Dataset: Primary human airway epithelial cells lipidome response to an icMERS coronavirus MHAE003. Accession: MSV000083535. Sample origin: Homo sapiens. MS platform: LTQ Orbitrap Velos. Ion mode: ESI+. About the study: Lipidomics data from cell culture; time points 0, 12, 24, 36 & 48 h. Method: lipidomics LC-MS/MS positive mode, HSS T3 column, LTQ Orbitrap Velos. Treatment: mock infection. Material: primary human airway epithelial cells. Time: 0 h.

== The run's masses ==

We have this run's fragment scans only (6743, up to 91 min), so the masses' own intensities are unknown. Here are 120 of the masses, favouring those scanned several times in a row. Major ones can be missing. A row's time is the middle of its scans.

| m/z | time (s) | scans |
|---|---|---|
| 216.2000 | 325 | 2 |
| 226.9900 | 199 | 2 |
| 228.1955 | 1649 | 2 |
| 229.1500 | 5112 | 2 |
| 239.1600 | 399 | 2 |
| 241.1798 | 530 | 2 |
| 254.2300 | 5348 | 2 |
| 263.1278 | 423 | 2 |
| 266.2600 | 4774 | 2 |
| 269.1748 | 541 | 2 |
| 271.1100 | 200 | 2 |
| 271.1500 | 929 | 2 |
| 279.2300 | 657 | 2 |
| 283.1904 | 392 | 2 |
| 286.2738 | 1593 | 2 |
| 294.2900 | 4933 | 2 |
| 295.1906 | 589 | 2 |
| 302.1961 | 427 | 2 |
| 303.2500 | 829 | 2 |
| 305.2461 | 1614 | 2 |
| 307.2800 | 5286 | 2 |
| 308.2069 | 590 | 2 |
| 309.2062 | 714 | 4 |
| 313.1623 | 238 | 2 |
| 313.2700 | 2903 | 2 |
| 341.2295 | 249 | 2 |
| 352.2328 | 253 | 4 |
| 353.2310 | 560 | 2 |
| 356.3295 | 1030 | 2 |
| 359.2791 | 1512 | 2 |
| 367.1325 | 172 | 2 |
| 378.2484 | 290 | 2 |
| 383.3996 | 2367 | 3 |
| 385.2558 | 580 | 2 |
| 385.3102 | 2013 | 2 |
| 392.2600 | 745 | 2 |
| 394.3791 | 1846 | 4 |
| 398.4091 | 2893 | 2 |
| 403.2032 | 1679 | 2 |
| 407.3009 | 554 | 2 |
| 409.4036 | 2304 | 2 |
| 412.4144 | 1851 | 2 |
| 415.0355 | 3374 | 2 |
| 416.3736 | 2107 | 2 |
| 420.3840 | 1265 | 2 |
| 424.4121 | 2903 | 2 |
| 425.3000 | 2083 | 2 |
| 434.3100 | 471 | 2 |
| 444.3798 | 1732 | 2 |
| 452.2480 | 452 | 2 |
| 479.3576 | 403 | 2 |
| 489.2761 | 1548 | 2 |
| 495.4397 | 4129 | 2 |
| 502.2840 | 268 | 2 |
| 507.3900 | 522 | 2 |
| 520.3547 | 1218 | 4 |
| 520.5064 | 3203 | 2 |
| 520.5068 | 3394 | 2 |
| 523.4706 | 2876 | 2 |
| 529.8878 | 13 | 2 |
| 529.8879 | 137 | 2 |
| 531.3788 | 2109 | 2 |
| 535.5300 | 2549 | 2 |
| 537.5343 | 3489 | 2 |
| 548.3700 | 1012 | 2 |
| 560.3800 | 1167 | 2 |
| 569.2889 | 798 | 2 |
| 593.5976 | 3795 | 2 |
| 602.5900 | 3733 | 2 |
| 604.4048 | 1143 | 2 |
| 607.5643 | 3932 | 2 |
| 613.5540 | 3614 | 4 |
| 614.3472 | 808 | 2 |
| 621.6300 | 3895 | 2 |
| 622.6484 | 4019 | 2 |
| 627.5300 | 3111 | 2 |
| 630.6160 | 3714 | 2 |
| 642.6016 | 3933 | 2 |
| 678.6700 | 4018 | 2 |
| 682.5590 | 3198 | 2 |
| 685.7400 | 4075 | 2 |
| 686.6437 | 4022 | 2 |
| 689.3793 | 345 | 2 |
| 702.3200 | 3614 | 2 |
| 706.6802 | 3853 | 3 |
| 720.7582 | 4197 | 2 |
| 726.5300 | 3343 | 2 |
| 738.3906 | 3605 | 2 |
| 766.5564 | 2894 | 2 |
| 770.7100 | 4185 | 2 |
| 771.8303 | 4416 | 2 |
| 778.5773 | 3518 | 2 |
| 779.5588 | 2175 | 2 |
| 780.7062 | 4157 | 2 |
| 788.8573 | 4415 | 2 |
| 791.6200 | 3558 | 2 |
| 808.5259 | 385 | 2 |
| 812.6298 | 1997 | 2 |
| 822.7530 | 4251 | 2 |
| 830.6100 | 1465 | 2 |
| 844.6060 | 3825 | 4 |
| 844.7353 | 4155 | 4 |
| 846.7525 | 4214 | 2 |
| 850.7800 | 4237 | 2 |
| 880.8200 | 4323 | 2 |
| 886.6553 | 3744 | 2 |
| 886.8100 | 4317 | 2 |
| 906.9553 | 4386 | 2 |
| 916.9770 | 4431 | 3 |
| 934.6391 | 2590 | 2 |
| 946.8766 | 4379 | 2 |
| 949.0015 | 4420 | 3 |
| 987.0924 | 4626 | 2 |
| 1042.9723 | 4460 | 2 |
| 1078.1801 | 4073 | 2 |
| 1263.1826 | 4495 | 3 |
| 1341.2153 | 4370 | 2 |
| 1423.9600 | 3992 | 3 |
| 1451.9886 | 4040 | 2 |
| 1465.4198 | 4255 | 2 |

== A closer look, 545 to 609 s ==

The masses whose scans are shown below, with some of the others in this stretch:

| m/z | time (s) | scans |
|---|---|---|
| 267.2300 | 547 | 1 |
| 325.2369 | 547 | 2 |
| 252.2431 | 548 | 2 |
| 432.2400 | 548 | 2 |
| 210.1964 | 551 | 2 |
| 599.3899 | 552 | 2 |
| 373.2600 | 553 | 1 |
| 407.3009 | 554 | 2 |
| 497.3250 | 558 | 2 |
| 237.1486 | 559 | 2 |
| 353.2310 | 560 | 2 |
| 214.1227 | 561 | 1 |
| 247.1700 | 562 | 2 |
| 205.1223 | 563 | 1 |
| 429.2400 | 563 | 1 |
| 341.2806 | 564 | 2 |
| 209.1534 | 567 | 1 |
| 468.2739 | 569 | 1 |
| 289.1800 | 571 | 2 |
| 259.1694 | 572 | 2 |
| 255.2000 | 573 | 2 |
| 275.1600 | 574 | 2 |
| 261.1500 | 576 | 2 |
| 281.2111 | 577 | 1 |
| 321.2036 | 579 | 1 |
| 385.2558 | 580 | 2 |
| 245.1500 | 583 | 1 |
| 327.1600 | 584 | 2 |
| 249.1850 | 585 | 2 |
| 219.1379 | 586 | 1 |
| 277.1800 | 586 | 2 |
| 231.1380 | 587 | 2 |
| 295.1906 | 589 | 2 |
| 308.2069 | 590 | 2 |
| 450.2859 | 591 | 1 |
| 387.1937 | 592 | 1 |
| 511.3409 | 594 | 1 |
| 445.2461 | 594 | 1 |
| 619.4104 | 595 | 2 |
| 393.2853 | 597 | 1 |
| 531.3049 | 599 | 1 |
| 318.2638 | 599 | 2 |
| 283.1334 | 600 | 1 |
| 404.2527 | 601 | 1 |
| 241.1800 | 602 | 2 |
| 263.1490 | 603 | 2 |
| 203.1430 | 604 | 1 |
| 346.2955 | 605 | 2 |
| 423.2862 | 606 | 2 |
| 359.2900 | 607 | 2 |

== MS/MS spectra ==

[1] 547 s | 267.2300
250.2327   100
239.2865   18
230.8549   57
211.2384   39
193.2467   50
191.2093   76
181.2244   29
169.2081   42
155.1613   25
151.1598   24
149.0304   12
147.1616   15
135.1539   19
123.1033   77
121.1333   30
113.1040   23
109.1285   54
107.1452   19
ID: Ion formula probably C17H31O2+. This scan alone may not settle the call. Some main peaks are unassigned, so the spectrum may be mixed.

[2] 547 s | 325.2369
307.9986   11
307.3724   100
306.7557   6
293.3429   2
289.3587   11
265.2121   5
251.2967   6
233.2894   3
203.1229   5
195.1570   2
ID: The ion is C19H33O4+. This scan alone may not settle the call. Some main peaks are unassigned, so the spectrum may be mixed.

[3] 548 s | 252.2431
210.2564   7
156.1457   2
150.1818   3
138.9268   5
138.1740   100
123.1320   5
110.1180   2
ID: The ion is C15H30N3+. This scan alone may not settle the call. Some main peaks are unassigned, so the spectrum may be mixed.

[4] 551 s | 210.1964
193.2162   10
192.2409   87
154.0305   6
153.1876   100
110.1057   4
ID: The ion is C12H24N3+. This scan alone may not settle the call. Some main peaks are unassigned, so the spectrum may be mixed.

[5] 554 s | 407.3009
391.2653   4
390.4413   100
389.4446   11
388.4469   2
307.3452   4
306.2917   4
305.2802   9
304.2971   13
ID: Ion formula probably C22H39N4O3+. This scan alone may not settle the call. Some main peaks are unassigned, so the spectrum may be mixed.

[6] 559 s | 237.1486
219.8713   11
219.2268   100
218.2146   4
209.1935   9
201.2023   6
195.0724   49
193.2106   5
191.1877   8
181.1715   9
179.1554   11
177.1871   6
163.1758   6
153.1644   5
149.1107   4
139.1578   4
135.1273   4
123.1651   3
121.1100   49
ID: Ion formula probably C14H21O3+. This scan alone may not settle the call. Some main peaks are unassigned, so the spectrum may be mixed.

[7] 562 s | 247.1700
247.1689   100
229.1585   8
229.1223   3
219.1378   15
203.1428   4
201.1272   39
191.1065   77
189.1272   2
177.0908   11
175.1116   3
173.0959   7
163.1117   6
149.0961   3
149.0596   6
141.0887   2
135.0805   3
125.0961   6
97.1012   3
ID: C16H23O2+; most likely C16H22O2 as [M+H]+. No structure assigned.
Assigned peaks:
- 97.1012: C7H13+
- 125.0961: C8H13O+
- 135.0805: C9H11O+
- 149.0596: C9H9O2+ (C7H14 lost)
- 163.1117: C11H15O+ (C5H8O lost)
- 173.0959: C12H13O+ (C4H10O lost)
- 175.1116: C12H15O+ (C4H8O lost)
- 177.0908: C11H13O2+ (C5H10 lost)
- 191.1065: C12H15O2+ (C4H8 lost)
- 201.1272: C14H17O+ (C2H6O lost)
- 203.1428: C14H19O+ (C2H4O lost)
- 219.1378: C14H19O2+ (C2H4 lost)
- 229.1585: C16H21O+ (H2O lost)
- 247.1689: C16H23O2+ precursor

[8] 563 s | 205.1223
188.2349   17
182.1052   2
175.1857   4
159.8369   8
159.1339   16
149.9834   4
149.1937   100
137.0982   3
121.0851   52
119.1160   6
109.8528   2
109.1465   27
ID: Ion formula probably C13H17O2+. This scan alone may not settle the call. Some main peaks are unassigned, so the spectrum may be mixed.

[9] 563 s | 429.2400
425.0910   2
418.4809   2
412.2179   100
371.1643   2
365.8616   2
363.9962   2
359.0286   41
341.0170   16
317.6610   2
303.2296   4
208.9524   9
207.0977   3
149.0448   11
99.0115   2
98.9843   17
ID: Reads as siloxane background ion. This scan alone may not settle the call.

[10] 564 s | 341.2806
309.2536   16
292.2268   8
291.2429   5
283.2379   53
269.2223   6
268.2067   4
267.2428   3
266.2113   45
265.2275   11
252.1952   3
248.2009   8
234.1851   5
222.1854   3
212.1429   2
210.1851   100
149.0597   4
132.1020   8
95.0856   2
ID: Precursor loses CH4O to 309.2536. Formula candidates: C19H37N2O3+, score 0.18.

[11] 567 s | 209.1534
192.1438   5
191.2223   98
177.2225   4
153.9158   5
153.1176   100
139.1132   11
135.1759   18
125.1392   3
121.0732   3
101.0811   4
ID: Ion formula probably C13H21O2+. This scan alone may not settle the call. Some main peaks are unassigned, so the spectrum may be mixed.

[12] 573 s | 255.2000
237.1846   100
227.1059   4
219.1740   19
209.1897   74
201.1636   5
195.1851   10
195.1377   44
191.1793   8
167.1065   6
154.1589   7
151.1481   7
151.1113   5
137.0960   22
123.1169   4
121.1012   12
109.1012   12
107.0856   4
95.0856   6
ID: Not annotated.

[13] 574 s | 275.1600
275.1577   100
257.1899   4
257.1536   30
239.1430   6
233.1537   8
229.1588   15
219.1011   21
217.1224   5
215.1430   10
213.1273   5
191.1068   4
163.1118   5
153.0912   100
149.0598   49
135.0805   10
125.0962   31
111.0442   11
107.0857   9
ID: Low-mass fragments fit 107.0857 C8H11+. Formula candidates: C12H23N2O5+, score 0.09.

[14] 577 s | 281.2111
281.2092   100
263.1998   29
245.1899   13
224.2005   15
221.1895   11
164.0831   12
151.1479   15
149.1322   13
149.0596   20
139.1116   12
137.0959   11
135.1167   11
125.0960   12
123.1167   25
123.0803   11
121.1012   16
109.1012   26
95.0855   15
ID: The ion is C17H29O3+.
Assigned peaks:
- 95.0855: C7H11+
- 109.1012: C8H13+
- 121.1012: C9H13+
- 123.0803: C8H11O+
- 123.1167: C9H15+
- 125.0960: C8H13O+
- 135.1167: C10H15+
- 137.0959: C9H13O+
- 139.1116: C9H15O+
- 149.0596: C9H9O2+
- 149.1322: C11H17+
- 151.1479: C11H19+
- 164.0831: C10H12O2+•
- 221.1895: C15H25O+ (C2H4O2 lost)
- 245.1899: C17H25O+ (2 H2O lost)
- 263.1998: C17H27O2+ (H2O lost)
- 281.2092: C17H29O3+ precursor

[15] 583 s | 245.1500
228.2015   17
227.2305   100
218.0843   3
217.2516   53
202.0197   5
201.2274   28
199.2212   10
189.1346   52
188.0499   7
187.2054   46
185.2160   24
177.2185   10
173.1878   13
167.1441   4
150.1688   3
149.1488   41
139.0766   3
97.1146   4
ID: Ion formula probably C14H22NaO2+. Another ion of the same compound would help confirm this. Some main peaks are unassigned, so the spectrum may be mixed.

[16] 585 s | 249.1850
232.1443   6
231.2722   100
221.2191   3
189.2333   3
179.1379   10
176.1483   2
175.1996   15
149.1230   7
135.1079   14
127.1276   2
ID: The ion is C16H25O2+. This scan alone may not settle the call. Some main peaks are unassigned, so the spectrum may be mixed.

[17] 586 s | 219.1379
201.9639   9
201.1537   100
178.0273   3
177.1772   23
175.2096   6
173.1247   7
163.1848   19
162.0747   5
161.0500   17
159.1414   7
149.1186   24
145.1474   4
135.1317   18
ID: Ion formula probably C14H19O2+. This scan alone may not settle the call. Some main peaks are unassigned, so the spectrum may be mixed.

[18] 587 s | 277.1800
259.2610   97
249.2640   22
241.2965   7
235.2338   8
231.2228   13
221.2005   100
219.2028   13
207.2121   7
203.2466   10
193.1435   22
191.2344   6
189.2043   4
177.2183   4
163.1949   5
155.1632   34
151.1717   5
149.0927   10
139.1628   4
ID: Ion formula probably C17H25O3+. This scan alone may not settle the call. Some main peaks are unassigned, so the spectrum may be mixed.

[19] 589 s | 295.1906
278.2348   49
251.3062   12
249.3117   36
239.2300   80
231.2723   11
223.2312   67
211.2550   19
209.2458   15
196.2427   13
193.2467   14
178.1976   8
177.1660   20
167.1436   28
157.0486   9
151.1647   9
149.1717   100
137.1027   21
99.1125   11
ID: Ion formula probably C17H27O4+. This scan alone may not settle the call. Some main peaks are unassigned, so the spectrum may be mixed.

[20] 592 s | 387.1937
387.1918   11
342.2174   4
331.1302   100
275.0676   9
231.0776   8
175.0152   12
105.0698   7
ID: Precursor loses C4H8 to 331.1302. Low-mass fragments fit 105.0698 C8H9+. Formula candidates: C19H32O6P+, score 0.14.

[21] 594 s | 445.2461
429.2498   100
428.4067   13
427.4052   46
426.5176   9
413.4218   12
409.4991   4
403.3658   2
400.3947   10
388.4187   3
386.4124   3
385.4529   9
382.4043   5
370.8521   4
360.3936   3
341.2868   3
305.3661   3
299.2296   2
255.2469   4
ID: Reads as siloxane background ion. This scan alone may not settle the call.

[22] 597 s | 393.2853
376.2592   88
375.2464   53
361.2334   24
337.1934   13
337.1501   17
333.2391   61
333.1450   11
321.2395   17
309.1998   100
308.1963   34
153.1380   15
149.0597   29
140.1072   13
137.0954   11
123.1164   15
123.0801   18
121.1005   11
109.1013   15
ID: Ion formula probably C21H37N4O3+. This scan alone may not settle the call.
Assigned peaks:
- 109.1013: C8H13+
- 121.1005: C9H13+
- 123.0801: C8H11O+
- 123.1164: C9H15+
- 137.0954: C9H13O+
- 140.1072: C8H14NO+
- 149.0597: C9H9O2+
- 153.1380: C9H17N2+
- 308.1963: C16H26N3O3+ (C5H11N lost)
- 321.2395: C18H31N3O2+•
- 333.2391: C19H31N3O2+•
- 376.2592: C21H34N3O3+ (NH3 lost)

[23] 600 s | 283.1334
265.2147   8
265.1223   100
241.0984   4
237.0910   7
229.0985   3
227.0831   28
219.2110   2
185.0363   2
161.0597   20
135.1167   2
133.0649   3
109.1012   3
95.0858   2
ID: C18H19O3+; most likely C18H18O3 as [M+H]+. No structure assigned.
Assigned peaks:
- 161.0597: C10H9O2+
- 237.0910: C16H13O2+ (C2H6O lost)
- 265.1223: C18H17O2+ (H2O lost)

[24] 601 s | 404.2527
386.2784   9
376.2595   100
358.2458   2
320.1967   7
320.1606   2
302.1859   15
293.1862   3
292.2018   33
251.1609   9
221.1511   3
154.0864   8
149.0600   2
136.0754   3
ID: Ion formula probably C22H34N3O4+.
Assigned peaks:
- 154.0864: C8H12NO2+
- 292.2018: C16H26N3O2+
- 302.1859: C17H24N3O2+
- 320.1967: C17H26N3O3+ (C5H8O lost)
- 376.2595: C21H34N3O3+ (CO lost)

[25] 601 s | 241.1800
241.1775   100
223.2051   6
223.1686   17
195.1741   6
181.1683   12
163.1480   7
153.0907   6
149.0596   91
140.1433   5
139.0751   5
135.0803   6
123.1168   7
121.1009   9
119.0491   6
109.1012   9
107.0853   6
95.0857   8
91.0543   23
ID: The ion is C14H25O3+.

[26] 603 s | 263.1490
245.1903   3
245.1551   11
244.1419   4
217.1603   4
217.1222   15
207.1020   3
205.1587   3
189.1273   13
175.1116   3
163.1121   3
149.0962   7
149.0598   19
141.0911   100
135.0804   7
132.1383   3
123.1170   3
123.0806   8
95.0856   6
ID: Low-mass fragments fit 95.0856 C7H11+. Formula candidates: C12H23O6+, score 0.13; C13H19N4O2+, score 0.12.

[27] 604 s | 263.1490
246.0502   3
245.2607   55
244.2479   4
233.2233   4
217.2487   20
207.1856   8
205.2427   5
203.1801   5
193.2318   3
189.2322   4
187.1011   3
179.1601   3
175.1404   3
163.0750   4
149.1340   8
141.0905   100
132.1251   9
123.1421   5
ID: Ion formula probably C12H23O6+.
Assigned peaks:
- 141.0905: C8H13O2+

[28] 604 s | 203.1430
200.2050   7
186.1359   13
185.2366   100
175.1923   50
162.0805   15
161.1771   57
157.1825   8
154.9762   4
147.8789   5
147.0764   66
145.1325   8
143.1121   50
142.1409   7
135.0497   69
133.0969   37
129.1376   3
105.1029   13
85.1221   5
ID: The ion is C14H19O+. This scan alone may not settle the call. Some main peaks are unassigned, so the spectrum may be mixed.

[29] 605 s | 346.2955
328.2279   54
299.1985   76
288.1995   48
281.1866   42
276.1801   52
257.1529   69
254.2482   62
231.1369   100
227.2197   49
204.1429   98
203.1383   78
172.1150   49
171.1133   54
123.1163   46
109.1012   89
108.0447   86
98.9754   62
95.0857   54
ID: Ion formula probably C19H40NO4+. The call may need more than this one scan.

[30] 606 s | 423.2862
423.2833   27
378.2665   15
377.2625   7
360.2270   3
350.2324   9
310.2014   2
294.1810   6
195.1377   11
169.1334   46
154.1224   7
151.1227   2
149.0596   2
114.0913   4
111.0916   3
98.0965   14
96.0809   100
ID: Precursor loses CH3NO to 378.2665. Low-mass fragments fit 98.0965 C6H12N+, 96.0809 C6H10N+. Formula candidates: C23H39N2O5+, score 0.10.

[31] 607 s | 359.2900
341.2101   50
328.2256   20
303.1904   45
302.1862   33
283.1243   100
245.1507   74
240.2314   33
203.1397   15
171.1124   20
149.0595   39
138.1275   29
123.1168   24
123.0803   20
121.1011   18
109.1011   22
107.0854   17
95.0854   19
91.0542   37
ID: Low-mass fragments fit 138.1275 C9H16N+, 123.1168 C9H15+, 121.1011 C9H13+, 109.1011 C8H13+, 107.0854 C8H11+, 95.0854 C7H11+, 91.0542 C7H7+. Possible markers: 91.0542 (benzyl or tropylium).

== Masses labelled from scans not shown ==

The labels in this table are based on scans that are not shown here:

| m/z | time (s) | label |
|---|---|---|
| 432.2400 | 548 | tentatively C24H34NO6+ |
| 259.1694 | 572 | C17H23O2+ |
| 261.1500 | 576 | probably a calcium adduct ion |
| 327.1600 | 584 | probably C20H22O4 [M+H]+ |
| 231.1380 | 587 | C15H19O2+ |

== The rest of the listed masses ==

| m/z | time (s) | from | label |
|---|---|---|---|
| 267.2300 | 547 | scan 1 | tentatively C17H31O2+ (the spectrum may be mixed) |
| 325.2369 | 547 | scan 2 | probably C19H33O4+ (the spectrum may be mixed) |
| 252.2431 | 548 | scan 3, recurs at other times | probably C15H30N3+ (the spectrum may be mixed) (perhaps background, or a peak's tail) |
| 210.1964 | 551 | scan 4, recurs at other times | probably C12H24N3+ (the spectrum may be mixed) (perhaps background, or a peak's tail) |
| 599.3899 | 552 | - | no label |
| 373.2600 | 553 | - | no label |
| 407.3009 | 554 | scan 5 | tentatively C22H39N4O3+ (the spectrum may be mixed) |
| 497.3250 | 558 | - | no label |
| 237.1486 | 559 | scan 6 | tentatively C14H21O3+ (the spectrum may be mixed) |
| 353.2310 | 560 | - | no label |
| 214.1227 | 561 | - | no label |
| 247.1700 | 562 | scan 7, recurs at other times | probably C16H22O2 [M+H]+ (perhaps background, or a peak's tail) |
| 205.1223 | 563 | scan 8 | tentatively C13H17O2+ (the spectrum may be mixed) |
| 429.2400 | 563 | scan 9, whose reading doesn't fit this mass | no label |
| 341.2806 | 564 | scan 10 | no label |
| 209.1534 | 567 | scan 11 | tentatively C13H21O2+ (the spectrum may be mixed) |
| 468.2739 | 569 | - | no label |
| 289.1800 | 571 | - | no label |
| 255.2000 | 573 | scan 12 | no label |
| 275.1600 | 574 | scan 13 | no label |
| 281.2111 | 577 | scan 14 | C17H29O3+ |
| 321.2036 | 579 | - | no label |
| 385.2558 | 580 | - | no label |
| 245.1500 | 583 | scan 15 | tentatively C14H22NaO2+ (the spectrum may be mixed) |
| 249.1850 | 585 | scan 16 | probably C16H25O2+ (the spectrum may be mixed) |
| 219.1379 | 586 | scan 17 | tentatively C14H19O2+ (the spectrum may be mixed) |
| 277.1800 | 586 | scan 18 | tentatively C17H25O3+ (the spectrum may be mixed) |
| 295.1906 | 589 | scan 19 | tentatively C17H27O4+ (the spectrum may be mixed) |
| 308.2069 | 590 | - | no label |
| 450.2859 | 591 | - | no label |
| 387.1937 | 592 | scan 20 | no label |
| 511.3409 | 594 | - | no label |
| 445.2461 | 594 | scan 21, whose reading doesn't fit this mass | no label |
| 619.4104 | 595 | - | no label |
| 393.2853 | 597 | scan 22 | tentatively C21H37N4O3+ |
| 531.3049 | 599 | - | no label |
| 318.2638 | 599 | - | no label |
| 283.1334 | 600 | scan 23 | probably C18H18O3 [M+H]+ |
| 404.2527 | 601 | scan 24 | tentatively C22H34N3O4+ |
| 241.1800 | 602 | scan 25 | probably C14H25O3+ |
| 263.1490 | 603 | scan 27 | tentatively C12H23O6+ |
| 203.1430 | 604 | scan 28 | probably C14H19O+ (the spectrum may be mixed) |
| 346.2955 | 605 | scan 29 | tentatively C19H40NO4+ |
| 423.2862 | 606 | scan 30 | no label |
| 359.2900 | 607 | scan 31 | no label |